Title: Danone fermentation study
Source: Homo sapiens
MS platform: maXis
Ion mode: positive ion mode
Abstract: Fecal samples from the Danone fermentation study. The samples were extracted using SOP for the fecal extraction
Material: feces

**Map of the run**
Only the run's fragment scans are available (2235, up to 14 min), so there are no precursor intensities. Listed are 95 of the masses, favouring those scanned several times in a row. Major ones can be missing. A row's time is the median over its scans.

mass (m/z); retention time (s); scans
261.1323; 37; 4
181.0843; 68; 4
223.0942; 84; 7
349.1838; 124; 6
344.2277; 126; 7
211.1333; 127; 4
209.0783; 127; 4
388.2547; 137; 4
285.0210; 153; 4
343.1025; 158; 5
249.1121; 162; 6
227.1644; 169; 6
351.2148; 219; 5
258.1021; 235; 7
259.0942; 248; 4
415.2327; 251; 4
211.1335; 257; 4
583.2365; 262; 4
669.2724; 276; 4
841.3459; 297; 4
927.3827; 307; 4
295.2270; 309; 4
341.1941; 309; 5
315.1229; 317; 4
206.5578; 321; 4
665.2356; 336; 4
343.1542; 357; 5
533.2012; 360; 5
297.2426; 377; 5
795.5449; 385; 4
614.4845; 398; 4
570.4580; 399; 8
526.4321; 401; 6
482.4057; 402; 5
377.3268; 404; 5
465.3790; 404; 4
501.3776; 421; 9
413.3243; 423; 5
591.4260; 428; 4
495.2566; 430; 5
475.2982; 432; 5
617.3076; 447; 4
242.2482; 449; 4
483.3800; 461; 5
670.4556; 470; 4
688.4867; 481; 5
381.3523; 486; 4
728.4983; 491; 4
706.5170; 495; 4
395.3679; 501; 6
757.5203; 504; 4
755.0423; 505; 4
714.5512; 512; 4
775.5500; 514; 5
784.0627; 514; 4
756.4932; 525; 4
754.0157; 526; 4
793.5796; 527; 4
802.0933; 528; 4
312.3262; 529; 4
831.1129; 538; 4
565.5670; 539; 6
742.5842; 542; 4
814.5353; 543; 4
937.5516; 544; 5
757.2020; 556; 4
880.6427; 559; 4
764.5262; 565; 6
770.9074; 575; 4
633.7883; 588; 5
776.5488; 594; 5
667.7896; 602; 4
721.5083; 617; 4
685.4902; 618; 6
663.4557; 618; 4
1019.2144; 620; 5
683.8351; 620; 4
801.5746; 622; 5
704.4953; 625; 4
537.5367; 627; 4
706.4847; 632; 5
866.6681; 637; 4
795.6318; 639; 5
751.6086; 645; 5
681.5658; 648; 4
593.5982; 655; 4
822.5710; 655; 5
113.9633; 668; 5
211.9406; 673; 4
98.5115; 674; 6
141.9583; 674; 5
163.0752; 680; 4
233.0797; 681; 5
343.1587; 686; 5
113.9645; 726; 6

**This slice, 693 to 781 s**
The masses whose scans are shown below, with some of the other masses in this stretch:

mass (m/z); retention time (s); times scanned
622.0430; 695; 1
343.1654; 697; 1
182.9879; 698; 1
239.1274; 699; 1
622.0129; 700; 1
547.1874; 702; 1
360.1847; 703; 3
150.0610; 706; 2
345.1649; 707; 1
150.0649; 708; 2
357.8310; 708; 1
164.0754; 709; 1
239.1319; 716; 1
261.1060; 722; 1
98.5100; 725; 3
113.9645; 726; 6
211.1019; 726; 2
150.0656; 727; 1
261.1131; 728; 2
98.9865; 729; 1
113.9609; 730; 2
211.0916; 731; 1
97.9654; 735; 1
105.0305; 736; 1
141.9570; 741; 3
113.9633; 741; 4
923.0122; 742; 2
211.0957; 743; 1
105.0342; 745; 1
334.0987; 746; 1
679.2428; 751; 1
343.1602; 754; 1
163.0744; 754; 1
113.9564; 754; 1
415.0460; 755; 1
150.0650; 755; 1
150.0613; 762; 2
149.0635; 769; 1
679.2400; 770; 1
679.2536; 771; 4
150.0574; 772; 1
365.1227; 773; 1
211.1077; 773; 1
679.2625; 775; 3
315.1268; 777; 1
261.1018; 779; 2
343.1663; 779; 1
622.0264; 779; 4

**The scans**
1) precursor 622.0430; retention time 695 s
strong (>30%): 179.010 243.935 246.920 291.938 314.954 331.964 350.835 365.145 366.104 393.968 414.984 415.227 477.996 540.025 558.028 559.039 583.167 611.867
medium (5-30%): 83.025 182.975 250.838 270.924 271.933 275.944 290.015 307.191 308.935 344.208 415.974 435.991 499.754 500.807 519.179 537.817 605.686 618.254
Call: Reads as inorganic or metal-containing ion. (p = 0.65)

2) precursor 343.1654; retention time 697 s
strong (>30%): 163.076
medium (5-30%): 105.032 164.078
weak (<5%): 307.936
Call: Tentative formulas, best first: C19H23N2O4+ 0.71. The first would be C19H22N2O4 as [M+H]+. Assuming C19H23N2O4+: fragments: 163.076 C10H11O2+, 105.032 C7H5O+. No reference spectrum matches.

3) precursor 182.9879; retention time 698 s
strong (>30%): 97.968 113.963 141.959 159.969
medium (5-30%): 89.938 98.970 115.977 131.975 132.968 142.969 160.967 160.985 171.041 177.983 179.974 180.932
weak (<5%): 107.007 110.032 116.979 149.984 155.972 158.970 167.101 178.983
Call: Reads as inorganic or metal-containing ion. (p = 0.80)

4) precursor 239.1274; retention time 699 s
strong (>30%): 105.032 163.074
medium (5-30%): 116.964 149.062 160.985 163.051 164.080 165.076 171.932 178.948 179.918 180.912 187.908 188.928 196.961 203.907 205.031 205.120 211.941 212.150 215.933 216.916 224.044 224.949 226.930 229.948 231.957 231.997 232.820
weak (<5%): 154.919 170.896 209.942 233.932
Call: Ion formula C13H19O4+; adduct and structure open. This scan alone may not settle the call.

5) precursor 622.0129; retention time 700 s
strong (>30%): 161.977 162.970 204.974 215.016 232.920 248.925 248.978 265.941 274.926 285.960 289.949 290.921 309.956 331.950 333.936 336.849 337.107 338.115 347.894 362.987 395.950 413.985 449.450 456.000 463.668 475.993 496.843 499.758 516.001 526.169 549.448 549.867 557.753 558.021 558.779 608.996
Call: Reads as inorganic or metal-containing ion. (p = 0.65)

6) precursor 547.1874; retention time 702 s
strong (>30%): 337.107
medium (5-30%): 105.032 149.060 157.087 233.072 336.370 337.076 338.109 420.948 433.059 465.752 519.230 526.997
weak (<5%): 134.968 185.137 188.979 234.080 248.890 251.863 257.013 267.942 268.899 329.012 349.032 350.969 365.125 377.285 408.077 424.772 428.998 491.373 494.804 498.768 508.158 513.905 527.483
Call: Best ion formula, uncertain: C30H31N2O6S+. This scan alone may not settle the call. (p = 0.74).
Annotated peaks:
337.107 = C20H17O5+
337.076 = C19H15NO3S+•
234.080 = C9H16NO4S+
149.060 = C9H9O2+
Chance of each structure for C30H30N2O6S [M+H]+:
CCOC(Cc1ccc(OCc2ccc(Sc3ccc(-c4cc(C(=O)NC)no4)cc3)cc2C)cc1)C(=O)O, p=0.14
not listed, p=0.86

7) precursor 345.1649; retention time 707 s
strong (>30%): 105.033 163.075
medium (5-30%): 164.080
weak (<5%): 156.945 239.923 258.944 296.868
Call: Tentative formulas, best first: C15H25N2O7+ 0.14. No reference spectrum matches.

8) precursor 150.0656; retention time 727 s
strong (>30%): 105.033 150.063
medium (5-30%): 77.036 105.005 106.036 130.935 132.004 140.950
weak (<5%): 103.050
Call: Ion formula C7H8N3O+; adduct and structure open. This scan alone may not settle the call.

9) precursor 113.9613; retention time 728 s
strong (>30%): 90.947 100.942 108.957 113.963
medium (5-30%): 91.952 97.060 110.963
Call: Reads as inorganic or metal-containing ion. This scan alone may not settle the call. (p = 0.58)

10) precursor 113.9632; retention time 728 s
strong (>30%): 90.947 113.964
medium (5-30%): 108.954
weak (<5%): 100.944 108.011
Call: Reads as iron adduct ion (FeC2H4NO+). This scan alone may not settle the call. (p = 0.94)

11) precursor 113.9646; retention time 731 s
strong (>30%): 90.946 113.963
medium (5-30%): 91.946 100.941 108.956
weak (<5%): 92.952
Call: Reads as iron adduct ion (FeC2H4NO+). (p = 0.96)

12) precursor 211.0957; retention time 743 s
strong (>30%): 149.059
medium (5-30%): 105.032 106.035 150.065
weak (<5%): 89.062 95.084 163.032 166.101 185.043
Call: [M+H]+ of C11H14O4, probably 2-(2-Hydroxyethoxy)ethyl benzoate, O=C(OCCOCCO)c1ccccc1. This scan alone may not settle the call. (p = 0.76).
Annotated peaks:
149.059 = C9H9O2+ loss of C2H6O2
Chance of each structure for C11H14O4 [M+H]+:
2-(2-Hydroxyethoxy)ethyl benzoate, O=C(OCCOCCO)c1ccccc1, p=0.76
not listed, p=0.24

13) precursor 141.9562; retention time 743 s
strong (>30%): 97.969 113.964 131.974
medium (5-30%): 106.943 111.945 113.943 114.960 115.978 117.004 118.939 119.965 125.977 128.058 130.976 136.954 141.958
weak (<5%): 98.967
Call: Reads as inorganic or metal-containing ion. (p = 0.80)

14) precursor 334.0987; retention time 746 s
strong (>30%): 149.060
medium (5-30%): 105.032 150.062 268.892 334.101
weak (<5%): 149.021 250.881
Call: No confident formula. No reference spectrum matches.

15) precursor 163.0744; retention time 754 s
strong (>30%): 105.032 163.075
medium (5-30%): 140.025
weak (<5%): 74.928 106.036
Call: Best ion formula, uncertain: C10H11O2+. This scan alone may not settle the call.

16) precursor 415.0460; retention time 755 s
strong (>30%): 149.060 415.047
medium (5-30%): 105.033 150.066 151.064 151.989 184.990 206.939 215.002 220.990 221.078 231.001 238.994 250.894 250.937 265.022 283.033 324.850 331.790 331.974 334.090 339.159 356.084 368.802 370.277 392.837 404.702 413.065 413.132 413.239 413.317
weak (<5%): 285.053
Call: Best ion formula, uncertain: C15H16ClN4O6S+. (p = 0.65).
Annotated peaks:
415.047 = precursor
334.090 = C14H14N4O6+•
331.974 = C10H7ClN3O6S+ loss of C5H9N
238.994 = C5H6ClN3O6+•
149.060 = C9H9O2+
105.033 = C7H5O+
Chance of each structure for C15H15ClN4O6S [M+H]+:
CCOC(=O)c1ccccc1S(=O)(=O)NC(=O)Nc1nc(Cl)cc(OC)n1, p=0.49
not listed, p=0.51

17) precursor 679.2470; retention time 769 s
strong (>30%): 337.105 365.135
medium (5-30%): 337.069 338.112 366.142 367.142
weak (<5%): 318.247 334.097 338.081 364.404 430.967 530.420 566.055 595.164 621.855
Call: Best ion formula, uncertain: C35H35N8O5S+. This scan alone may not settle the call. (p = 0.71).
Chance of each structure for C35H34N8O5S [M+H]+:
[C-]#[N+]C(=Cc1cc2c(s1)-c1ccc(N(C)CCOC(=O)NCc3ccc(COc4nc(N)nc5nc[nH]c45)cc3)cc1C2(C)C)C(=O)OC, p=0.13
COC(=O)C(C#N)=Cc1cc2c(s1)-c1ccc(N(C)CCOC(=O)NCc3ccc(COc4nc(N)nc5nc[nH]c45)cc3)cc1C2(C)C, p=0.05
not listed, p=0.82

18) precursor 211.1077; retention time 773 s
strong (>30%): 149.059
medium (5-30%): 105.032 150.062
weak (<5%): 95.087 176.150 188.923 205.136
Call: Best ion formula, uncertain: C10H15N2O3+. This spectrum alone may not be enough to confirm it. (p = 0.51).
Annotated peaks:
149.059 = C9H9O2+ loss of CH6N2O

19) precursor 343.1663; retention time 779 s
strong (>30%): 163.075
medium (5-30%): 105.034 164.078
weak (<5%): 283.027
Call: C19H23N2O4+; most likely C19H22N2O4 as [M+H]+. No structure assigned. This scan alone may not settle the call. (p = 0.73).
Annotated peaks:
163.075 = C10H11O2+
105.034 = C7H5O+

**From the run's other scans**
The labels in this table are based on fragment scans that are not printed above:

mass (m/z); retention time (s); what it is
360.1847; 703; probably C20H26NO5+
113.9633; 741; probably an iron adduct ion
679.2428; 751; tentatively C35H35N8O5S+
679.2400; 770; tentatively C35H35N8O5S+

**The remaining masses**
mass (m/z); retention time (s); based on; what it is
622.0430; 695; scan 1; probably an inorganic or metal-containing ion
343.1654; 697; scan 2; not assigned
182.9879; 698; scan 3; probably an inorganic or metal-containing ion
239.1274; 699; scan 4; probably C13H19O4+
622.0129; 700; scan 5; probably an inorganic or metal-containing ion
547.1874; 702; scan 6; tentatively C30H31N2O6S+
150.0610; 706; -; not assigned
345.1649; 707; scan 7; not assigned
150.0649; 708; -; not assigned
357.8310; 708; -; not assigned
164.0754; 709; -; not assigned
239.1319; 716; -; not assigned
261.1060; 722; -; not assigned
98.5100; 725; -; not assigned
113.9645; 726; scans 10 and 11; probably an iron adduct ion
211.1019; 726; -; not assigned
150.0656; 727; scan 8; probably C7H8N3O+
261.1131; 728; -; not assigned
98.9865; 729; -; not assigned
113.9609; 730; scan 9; probably an inorganic or metal-containing ion
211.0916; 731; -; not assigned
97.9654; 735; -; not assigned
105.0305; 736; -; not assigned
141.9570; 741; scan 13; probably an inorganic or metal-containing ion
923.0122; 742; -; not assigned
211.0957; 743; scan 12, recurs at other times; likely 2-(2-Hydroxyethoxy)ethyl benzoate, C11H14O4 [M+H]+, usually a lab contaminant (perhaps background, or a peak's tail)
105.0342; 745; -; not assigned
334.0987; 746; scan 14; not assigned
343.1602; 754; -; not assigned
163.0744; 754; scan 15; tentatively C10H11O2+
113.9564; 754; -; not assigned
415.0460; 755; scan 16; tentatively C15H16ClN4O6S+
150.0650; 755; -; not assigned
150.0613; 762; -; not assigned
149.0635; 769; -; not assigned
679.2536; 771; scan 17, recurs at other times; tentatively C35H35N8O5S+ (perhaps background, or a peak's tail)
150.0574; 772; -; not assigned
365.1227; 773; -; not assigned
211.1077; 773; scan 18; tentatively C10H15N2O3+
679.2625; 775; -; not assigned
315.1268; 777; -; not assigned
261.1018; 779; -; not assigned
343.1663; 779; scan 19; probably C19H22N2O4 [M+H]+
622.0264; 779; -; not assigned